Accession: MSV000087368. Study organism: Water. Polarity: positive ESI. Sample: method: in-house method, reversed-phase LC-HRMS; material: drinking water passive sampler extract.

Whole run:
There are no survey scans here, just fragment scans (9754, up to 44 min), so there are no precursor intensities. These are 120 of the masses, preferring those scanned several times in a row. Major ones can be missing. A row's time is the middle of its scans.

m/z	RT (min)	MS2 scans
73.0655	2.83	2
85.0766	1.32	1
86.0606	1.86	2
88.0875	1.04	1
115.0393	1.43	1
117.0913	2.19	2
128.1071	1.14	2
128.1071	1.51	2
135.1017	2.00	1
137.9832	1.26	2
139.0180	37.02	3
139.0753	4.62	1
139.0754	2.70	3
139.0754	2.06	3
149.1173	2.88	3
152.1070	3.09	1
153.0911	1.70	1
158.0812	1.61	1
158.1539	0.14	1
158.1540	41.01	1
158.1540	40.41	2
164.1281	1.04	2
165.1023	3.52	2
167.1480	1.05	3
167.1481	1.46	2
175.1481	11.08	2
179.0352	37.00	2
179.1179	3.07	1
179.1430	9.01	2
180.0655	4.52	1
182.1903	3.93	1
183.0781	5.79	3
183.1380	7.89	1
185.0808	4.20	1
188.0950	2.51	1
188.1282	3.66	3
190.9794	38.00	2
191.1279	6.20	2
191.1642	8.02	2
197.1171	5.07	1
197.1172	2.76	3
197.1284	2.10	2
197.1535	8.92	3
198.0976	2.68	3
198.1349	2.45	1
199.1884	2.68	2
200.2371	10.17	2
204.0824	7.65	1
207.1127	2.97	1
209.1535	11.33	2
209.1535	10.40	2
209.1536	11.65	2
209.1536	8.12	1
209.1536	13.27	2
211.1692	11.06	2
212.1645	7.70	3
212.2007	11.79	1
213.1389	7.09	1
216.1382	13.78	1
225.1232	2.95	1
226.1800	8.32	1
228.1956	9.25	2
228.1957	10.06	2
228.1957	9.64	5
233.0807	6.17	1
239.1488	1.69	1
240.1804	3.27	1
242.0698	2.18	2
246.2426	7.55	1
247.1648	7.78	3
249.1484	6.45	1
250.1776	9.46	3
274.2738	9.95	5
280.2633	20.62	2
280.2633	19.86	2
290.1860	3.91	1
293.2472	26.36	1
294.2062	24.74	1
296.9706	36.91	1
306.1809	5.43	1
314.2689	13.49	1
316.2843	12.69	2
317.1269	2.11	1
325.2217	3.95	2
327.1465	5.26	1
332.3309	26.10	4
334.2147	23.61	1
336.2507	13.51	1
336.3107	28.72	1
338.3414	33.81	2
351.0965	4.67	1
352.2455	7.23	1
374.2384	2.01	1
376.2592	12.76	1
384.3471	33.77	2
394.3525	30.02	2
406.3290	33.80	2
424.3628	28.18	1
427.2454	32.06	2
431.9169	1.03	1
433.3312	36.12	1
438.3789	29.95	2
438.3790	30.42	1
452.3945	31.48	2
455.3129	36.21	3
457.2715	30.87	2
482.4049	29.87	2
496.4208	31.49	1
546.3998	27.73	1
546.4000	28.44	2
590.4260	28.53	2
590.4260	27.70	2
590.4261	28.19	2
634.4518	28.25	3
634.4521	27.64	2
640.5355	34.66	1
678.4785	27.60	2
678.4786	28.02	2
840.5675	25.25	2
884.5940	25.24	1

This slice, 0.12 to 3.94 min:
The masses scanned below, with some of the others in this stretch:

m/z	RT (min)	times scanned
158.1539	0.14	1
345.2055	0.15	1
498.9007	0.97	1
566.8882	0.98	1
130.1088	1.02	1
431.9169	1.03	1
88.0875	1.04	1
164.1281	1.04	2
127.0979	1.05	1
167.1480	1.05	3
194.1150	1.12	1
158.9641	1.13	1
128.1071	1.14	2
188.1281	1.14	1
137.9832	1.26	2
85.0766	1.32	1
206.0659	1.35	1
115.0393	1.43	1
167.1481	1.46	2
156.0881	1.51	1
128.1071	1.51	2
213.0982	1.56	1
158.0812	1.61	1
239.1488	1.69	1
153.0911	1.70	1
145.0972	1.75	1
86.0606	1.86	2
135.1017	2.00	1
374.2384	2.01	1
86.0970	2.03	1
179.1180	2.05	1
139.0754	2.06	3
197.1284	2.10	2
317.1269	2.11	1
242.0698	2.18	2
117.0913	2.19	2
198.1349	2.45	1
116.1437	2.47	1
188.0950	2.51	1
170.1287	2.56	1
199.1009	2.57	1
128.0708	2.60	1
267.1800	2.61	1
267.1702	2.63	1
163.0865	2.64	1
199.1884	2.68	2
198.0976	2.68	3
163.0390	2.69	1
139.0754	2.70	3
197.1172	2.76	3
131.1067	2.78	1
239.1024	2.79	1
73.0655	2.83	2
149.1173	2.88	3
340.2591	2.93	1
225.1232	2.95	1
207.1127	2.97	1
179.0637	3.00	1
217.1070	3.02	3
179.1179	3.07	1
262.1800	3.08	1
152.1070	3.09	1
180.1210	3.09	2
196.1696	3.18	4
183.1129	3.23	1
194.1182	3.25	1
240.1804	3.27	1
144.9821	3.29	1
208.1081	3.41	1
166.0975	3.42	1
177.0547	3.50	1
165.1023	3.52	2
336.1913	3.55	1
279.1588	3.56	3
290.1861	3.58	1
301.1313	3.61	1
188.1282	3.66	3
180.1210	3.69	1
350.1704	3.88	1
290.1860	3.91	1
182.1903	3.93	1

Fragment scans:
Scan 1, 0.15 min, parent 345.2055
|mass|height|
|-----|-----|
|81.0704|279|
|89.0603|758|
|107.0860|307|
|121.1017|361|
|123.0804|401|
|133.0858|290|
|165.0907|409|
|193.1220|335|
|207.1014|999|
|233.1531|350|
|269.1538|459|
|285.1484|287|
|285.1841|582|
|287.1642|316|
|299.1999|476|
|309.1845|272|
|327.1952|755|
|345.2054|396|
Likely formula C21H28O4 ([M+H]+, ion C21H29O4+). Confidence 0.88.
Annotated peaks:
m/z 81.0704 C6H9+
m/z 107.0860 C8H11+
m/z 121.1017 C9H13+
m/z 123.0804 C8H11O+
m/z 165.0907 C10H13O2+
m/z 193.1220 C12H17O2+
m/z 207.1014 C12H15O3+
m/z 233.1531 C15H21O2+
m/z 269.1538 C18H21O2+ (C3H8O2 lost)
m/z 285.1484 C18H21O3+ (C3H8O lost)
m/z 285.1841 C19H25O2+ (C2H4O2 lost)
m/z 287.1642 C18H23O3+ (C3H6O lost)
m/z 299.1999 C20H27O2+ (CH2O2 lost)
m/z 309.1845 C21H25O2+ (2 H2O lost)
m/z 327.1952 C21H27O3+ (H2O lost)
m/z 345.2054 C21H29O4+ (precursor)

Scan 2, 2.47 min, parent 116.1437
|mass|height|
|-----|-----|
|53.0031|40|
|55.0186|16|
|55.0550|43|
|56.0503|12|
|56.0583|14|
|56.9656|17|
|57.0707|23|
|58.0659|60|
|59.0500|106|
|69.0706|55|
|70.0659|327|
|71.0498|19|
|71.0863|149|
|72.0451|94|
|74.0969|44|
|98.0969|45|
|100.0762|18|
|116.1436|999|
Ion formula probably C7H18N+. This spectrum alone may not be enough to confirm it.

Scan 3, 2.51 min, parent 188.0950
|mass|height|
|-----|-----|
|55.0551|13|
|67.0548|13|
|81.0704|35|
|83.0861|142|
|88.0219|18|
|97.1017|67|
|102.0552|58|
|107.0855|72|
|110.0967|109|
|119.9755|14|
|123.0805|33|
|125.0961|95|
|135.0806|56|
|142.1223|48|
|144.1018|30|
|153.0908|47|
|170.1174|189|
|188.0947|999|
By mass alone: 125.0961 C8H13O+, 110.0967 C7H12N+, 107.0855 C8H11+, 97.1017 C7H13+.

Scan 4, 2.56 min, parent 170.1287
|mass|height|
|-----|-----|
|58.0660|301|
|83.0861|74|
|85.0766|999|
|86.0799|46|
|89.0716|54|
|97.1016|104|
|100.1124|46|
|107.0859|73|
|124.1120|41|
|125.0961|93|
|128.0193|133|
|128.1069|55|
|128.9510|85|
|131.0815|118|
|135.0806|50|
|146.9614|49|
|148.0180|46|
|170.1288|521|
Likely formula C8H15N3O ([M+H]+, ion C8H16N3O+). Confidence 0.78.
Annotated peaks:
m/z 58.0660 C3H8N+
m/z 83.0861 C6H11+ (C2H5N3O lost)
m/z 85.0766 C4H9N2+ (C4H7NO lost)
m/z 89.0716 C3H9N2O+ (C5H7N lost)
m/z 97.1016 C7H13+ (CH3N3O lost)
m/z 100.1124 C6H14N+ (C2H2N2O lost)
m/z 128.1069 C7H14NO+ (CH2N2 lost)
m/z 170.1288 C8H16N3O+ (precursor)
Ranked candidates for C8H15N3O [M+H]+:
N-cyclopropylpiperazine-2-carboxamide, O=C(NC1CC1)C1CNCCN1 (0.33)
other (0.67)

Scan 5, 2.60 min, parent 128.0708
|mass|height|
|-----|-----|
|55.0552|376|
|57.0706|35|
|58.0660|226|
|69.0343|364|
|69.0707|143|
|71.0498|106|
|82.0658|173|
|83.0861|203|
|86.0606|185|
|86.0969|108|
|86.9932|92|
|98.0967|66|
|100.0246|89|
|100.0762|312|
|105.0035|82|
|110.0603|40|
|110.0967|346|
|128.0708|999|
Losses from the precursor: H2O to 110.0603, CO to 100.0762, C2H2O to 86.0606, CH2O2 to 82.0658. By mass alone: 110.0603 C6H8NO+.

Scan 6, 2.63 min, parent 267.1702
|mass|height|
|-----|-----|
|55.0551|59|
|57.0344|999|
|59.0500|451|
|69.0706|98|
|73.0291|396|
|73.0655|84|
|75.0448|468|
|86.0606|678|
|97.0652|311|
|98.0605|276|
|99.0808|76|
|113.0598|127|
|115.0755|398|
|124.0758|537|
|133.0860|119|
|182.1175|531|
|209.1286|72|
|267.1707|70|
By mass alone: 133.0860 C6H13O3+, 124.0758 C7H10NO+, 115.0755 C6H11O2+, 113.0598 C6H9O2+, 99.0808 C6H11O+, 98.0605 C5H8NO+, 97.0652 C6H9O+.

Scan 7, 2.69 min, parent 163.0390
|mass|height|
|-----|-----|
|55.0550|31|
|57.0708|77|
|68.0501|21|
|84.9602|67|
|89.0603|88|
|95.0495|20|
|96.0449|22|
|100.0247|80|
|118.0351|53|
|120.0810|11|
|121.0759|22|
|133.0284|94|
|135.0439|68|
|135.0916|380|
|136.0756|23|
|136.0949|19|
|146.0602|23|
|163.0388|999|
Losses from the precursor: CO to 135.0439, CH2O to 133.0284.

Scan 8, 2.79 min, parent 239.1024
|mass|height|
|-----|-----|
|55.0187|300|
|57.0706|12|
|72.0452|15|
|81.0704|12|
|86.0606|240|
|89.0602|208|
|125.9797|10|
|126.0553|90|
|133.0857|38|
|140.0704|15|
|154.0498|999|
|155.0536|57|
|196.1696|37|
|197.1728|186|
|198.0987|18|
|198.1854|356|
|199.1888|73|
Likely formula C11H14N2O4 ([M+H]+, ion C11H15N2O4+). Confidence 0.75.
Annotated peaks:
m/z 55.0187 C3H3O+
m/z 86.0606 C4H8NO+
m/z 89.0602 C4H9O2+
m/z 126.0553 C6H8NO2+
m/z 154.0498 C7H8NO3+ (C4H7NO lost)
Ranked candidates for C11H14N2O4 [M+H]+:
O=C1CCCN1C(=O)CCN1C(=O)CCC1=O (in silico) (0.11)
1,3-bis(2-oxopyrrolidin-1-yl)propane-1,3-dione, O=C1CCCN1C(=O)CC(=O)N1CCCC1=O (0.07)
other (0.82)

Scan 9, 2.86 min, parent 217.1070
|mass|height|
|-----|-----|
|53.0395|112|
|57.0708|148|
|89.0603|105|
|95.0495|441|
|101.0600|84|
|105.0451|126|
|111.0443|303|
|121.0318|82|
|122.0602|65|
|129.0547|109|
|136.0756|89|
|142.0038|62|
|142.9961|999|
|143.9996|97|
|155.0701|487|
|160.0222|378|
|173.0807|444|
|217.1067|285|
Ion formula probably C10H17O5+. Confidence 0.52.
Annotated peaks:
m/z 53.0395 C4H5+
m/z 57.0708 C4H9+
m/z 89.0603 C4H9O2+
m/z 95.0495 C6H7O+
m/z 101.0600 C5H9O2+
m/z 111.0443 C6H7O2+
m/z 129.0547 C6H9O3+ (C4H8O2 lost)
m/z 155.0701 C8H11O3+ (C2H6O2 lost)
m/z 173.0807 C8H13O4+ (C2H4O lost)
m/z 217.1067 C10H17O5+ (precursor)

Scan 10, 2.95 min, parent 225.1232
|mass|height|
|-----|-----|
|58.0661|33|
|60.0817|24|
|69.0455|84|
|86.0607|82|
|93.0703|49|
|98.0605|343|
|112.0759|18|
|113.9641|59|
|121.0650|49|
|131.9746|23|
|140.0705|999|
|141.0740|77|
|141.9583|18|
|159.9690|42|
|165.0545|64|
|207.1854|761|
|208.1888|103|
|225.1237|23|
Ion formula probably C11H17N2O3+. Confidence 0.64.
Annotated peaks:
m/z 69.0455 C3H5N2+
m/z 86.0607 C4H8NO+
m/z 93.0703 C7H9+
m/z 98.0605 C5H8NO+
m/z 121.0650 C8H9O+
m/z 140.0705 C7H10NO2+ (C4H7NO lost)
m/z 165.0545 C9H9O3+ (C2H8N2 lost)
m/z 225.1237 C11H17N2O3+ (precursor)

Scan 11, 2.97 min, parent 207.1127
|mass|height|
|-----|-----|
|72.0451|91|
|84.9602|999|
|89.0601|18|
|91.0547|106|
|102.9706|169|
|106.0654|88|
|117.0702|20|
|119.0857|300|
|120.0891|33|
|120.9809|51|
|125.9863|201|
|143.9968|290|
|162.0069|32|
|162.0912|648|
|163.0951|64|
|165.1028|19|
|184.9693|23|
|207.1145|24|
The ion is C11H15N2O2+. Much of the strong signal is not assigned to this ion.

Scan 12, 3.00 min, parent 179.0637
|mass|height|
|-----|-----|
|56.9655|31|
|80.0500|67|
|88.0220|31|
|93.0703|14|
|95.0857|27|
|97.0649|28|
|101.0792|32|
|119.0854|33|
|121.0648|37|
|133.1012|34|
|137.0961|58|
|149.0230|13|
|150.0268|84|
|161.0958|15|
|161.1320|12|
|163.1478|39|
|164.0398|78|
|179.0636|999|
The ion is C9H11N2S+. A better scan would help confirm this.

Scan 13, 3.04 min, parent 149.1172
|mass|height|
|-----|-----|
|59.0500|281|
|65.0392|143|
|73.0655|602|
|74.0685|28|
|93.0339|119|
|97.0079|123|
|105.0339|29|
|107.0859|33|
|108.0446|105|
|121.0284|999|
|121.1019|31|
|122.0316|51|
Ion formula probably C7H17O3+. A better scan would help confirm this.

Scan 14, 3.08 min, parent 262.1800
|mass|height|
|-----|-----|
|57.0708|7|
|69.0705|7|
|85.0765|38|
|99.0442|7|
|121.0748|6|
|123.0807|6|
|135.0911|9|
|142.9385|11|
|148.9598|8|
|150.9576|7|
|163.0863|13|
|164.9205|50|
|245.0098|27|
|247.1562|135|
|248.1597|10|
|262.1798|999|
Ion formula probably C16H24NO2+. Confidence 0.56.
Annotated peaks:
m/z 57.0708 C4H9+
m/z 69.0705 C5H9+
m/z 99.0442 C5H7O2+
m/z 123.0807 C8H11O+
m/z 247.1562 C15H21NO2+•
m/z 262.1798 C16H24NO2+ (precursor)

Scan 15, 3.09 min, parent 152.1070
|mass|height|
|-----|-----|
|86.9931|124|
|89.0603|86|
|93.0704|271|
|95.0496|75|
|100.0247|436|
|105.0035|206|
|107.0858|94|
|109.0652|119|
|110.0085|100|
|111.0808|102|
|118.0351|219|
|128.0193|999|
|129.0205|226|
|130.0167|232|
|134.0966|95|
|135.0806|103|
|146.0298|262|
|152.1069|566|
The ion is C9H14NO+. This ion alone may not settle the call. Much of the strong signal is not assigned to this ion.

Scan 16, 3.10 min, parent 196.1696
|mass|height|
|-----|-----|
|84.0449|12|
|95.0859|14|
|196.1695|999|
The ion is C12H22NO+. Confidence 0.99.
Annotated peaks:
m/z 84.0449 C4H6NO+
m/z 95.0859 C7H11+
m/z 196.1695 C12H22NO+ (precursor)

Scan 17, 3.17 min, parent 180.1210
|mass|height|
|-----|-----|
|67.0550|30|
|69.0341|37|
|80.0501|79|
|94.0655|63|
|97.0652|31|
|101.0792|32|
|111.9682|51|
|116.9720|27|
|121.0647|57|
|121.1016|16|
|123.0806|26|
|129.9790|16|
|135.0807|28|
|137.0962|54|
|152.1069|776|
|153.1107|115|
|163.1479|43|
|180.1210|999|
The ion is C10H15N2O+. The selected precursor is its M+1 isotope peak. Confidence 0.98.

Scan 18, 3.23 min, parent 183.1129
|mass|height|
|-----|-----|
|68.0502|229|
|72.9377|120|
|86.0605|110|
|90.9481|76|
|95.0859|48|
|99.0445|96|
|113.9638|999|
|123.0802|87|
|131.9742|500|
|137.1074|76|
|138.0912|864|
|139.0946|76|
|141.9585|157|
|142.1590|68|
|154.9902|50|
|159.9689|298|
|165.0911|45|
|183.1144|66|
Losses from the precursor: CH3NO to 138.0912. By mass alone: 138.0912 C8H12NO+, 137.1074 C8H13N2+, 123.0802 C8H11O+, 99.0445 C5H7O2+.

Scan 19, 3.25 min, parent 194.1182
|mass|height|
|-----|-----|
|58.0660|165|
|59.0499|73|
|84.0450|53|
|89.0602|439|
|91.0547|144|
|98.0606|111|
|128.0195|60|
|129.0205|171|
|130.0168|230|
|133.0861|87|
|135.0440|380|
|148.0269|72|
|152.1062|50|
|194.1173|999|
Likely formula C11H15NO2 ([M+H]+, ion C11H16NO2+). Confidence 0.90.
Annotated peaks:
m/z 58.0660 C3H8N+
m/z 59.0499 C3H7O+
m/z 84.0450 C4H6NO+
m/z 91.0547 C7H7+
m/z 98.0606 C5H8NO+ (C6H8O lost)
m/z 135.0440 C8H7O2+ (C3H9N lost)
m/z 152.1062 C9H14NO+ (C2H2O lost)
m/z 194.1173 C11H16NO2+ (precursor)
Ranked candidates for C11H15NO2 [M+H]+:
CNC(C)Cc1cccc(C(=O)O)c1 (in silico) (0.07)
1,3-Benzodioxolylbutanamine, CCC(N)Cc1ccc2c(c1)OCO2 (0.04)
other (0.89)

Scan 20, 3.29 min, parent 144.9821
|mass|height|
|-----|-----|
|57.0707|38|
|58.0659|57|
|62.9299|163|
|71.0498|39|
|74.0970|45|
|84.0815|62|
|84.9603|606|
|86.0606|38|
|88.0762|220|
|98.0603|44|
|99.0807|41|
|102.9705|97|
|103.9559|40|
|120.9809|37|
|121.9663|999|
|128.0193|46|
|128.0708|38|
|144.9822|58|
Probably not a sample metabolite as such: iron adduct ion, FeC3H7NO2+. Confidence 0.97.

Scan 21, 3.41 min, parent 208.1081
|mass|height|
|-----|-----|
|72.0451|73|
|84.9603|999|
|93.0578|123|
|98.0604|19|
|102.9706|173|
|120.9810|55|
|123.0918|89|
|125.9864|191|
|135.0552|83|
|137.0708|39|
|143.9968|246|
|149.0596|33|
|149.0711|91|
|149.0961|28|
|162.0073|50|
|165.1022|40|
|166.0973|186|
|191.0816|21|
Losses from the precursor: C2H2O to 166.0973. By mass alone: 166.0973 C8H12N3O+, 123.0918 C7H11N2+.

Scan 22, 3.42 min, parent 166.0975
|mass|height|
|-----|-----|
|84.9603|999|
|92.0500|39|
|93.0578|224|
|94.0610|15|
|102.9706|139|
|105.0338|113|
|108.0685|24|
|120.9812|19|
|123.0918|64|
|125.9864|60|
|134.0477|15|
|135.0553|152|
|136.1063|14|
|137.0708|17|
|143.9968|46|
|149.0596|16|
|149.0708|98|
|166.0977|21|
Ion formula probably C8H12N3O+. Much of the strong signal is not assigned to this ion.

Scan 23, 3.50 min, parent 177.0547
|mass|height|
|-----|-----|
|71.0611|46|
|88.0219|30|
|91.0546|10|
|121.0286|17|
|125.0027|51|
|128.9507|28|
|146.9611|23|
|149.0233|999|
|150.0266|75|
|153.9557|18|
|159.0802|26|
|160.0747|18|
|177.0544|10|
The ion is C10H9O3+. A better scan would help confirm this. Confidence 0.97.
Annotated peaks:
m/z 149.0233 C8H5O3+ (C2H4 lost)
m/z 177.0544 C10H9O3+ (precursor)
Ranked candidates for C10H10O4 [M+H-H2O]+:
Monoethyl phthalate, CCOC(=O)c1ccccc1C(=O)O (0.32)
other (0.68)

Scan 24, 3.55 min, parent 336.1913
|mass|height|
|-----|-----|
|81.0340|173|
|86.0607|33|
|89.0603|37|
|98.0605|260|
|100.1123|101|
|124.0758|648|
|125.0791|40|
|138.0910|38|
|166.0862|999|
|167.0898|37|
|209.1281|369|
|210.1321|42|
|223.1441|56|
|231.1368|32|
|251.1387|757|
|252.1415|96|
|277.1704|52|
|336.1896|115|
Formula candidates: C17H26N3O4+, score 0.70. Top candidate: [M+H]+ of C17H25N3O4. Under C17H26N3O4+: assigned ions: 251.1387 C13H19N2O3+, 223.1441 C12H19N2O2+, 209.1281 C11H17N2O2+, 166.0862 C9H12NO2+, 124.0758 C7H10NO+, 100.1123 C6H14N+, 98.0605 C5H8NO+, 81.0340 C5H5O+.

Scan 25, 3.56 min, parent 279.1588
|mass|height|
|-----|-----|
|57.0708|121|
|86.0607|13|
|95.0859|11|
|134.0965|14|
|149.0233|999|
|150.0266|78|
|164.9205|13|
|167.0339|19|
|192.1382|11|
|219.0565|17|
Likely formula C16H22O4 ([M+H]+, ion C16H23O4+). Confidence 1.00.
Annotated peaks:
m/z 57.0708 C4H9+
m/z 149.0233 C8H5O3+

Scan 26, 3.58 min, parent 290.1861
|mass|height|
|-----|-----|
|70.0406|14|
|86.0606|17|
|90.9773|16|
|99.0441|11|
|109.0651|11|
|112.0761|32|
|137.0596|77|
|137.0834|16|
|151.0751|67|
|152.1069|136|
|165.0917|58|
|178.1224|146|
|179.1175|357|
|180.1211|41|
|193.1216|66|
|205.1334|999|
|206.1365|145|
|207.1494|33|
Ion formula probably C16H24N3O2+. Confidence 0.70.
Annotated peaks:
m/z 137.0596 C8H9O2+
m/z 151.0751 C9H11O2+
m/z 152.1069 C9H14NO+
m/z 165.0917 C10H13O2+
m/z 178.1224 C11H16NO+
m/z 179.1175 C10H15N2O+
m/z 193.1216 C12H17O2+ (C4H7N3 lost)
m/z 205.1334 C12H17N2O+ (C4H7NO lost)

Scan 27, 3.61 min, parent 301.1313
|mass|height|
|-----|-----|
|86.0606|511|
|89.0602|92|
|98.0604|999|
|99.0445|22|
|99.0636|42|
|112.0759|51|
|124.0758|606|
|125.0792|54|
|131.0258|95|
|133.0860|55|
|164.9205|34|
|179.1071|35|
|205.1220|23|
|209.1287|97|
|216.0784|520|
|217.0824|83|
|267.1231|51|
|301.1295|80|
By mass alone: 133.0860 C6H13O3+, 124.0758 C7H10NO+, 112.0759 C6H10NO+, 98.0604 C5H8NO+, 89.0602 C4H9O2+.

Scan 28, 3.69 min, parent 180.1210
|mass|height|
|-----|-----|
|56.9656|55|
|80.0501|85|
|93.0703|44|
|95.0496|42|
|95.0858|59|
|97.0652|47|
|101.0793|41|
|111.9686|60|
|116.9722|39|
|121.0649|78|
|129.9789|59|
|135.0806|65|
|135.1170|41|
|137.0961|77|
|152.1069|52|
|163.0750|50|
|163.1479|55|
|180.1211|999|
No annotation.

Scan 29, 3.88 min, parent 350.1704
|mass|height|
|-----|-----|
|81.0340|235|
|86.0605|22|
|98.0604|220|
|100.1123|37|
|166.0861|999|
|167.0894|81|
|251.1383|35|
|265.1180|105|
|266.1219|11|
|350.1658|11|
Formula candidates: C17H24N3O5+, score 0.52. Top candidate: [M+H]+ of C17H23N3O5. Under C17H24N3O5+: peaks explained: 265.1180 C13H17N2O4+, 166.0861 C9H12NO2+, 98.0604 C5H8NO+, 81.0340 C5H5O+.

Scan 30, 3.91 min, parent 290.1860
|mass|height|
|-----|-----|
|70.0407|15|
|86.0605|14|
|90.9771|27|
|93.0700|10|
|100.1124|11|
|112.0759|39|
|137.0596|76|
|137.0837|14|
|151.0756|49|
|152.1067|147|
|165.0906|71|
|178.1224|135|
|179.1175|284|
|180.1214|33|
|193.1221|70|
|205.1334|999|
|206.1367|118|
Ion formula probably C16H24N3O2+. Confidence 0.70.
Annotated peaks:
m/z 137.0596 C8H9O2+
m/z 151.0756 C9H11O2+
m/z 152.1067 C9H14NO+
m/z 165.0906 C10H13O2+
m/z 178.1224 C11H16NO+
m/z 179.1175 C10H15N2O+
m/z 193.1221 C12H17O2+ (C4H7N3 lost)
m/z 205.1334 C12H17N2O+ (C4H7NO lost)

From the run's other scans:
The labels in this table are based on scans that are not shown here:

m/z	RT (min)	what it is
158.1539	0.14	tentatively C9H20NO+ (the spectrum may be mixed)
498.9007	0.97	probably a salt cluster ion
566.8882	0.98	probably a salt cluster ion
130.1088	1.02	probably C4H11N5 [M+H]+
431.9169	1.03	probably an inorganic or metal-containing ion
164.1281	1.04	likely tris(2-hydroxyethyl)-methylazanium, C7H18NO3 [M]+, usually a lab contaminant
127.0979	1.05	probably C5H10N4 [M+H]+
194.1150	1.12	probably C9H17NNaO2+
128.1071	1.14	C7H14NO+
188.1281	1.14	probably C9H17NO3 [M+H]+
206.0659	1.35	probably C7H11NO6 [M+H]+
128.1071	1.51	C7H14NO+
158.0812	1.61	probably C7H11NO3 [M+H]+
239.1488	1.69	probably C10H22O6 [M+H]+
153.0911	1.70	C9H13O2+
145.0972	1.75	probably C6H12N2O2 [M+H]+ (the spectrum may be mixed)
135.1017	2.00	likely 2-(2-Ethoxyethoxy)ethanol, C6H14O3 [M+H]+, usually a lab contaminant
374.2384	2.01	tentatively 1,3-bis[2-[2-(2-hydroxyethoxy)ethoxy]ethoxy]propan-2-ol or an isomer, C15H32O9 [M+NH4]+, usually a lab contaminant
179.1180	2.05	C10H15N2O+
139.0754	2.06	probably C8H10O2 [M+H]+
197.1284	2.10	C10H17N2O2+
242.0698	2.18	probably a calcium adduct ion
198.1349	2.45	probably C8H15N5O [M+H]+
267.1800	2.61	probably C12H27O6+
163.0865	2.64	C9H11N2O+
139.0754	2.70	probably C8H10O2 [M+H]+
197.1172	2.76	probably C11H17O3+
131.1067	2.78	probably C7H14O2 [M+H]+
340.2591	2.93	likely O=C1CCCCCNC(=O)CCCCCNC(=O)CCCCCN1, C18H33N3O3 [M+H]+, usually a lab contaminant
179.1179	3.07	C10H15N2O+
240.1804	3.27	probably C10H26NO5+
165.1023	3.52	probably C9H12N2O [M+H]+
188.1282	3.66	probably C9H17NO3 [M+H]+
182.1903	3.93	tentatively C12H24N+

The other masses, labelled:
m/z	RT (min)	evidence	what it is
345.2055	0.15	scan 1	probably C21H28O4 [M+H]+
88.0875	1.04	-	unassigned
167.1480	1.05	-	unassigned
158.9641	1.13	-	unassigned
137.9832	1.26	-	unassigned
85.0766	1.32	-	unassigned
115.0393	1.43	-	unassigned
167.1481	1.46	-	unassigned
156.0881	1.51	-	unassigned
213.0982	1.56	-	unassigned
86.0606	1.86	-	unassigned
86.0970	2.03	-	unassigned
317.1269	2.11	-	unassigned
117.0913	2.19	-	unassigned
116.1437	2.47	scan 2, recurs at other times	tentatively C7H18N+ (perhaps background, or a peak's tail)
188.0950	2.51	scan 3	unassigned
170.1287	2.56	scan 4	probably C8H15N3O [M+H]+
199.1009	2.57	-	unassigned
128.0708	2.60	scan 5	unassigned
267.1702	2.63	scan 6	unassigned
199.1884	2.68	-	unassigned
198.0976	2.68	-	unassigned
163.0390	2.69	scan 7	unassigned
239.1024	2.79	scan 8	probably C11H14N2O4 [M+H]+
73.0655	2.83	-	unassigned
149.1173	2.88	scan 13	tentatively C7H17O3+
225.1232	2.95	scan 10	tentatively C11H17N2O3+
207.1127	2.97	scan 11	probably C11H15N2O2+ (the spectrum may be mixed)
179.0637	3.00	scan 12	probably C9H11N2S+
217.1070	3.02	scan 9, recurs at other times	tentatively C10H17O5+ (perhaps background, or a peak's tail)
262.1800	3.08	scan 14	tentatively C16H24NO2+
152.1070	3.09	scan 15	probably C9H14NO+ (the spectrum may be mixed)
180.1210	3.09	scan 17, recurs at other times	perhaps an isotope peak of C10H15N2O+ (perhaps background, or a peak's tail)
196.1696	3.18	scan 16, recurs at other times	C12H22NO+ (perhaps background, or a peak's tail)
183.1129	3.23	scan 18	unassigned
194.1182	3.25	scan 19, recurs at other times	probably C11H15NO2 [M+H]+ (perhaps background, or a peak's tail)
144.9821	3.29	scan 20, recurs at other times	probably an iron adduct ion (perhaps background, or a peak's tail)
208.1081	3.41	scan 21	unassigned
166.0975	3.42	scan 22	tentatively C8H12N3O+ (the spectrum may be mixed)
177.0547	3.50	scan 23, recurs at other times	probably C10H9O3+ (perhaps background, or a peak's tail)
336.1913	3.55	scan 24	unassigned
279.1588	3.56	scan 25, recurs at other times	probably C16H22O4 [M+H]+ (perhaps background, or a peak's tail)
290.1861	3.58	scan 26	tentatively C16H24N3O2+
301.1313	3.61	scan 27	unassigned
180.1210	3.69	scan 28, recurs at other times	unassigned (perhaps background, or a peak's tail)
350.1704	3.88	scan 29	unassigned
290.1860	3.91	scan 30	tentatively C16H24N3O2+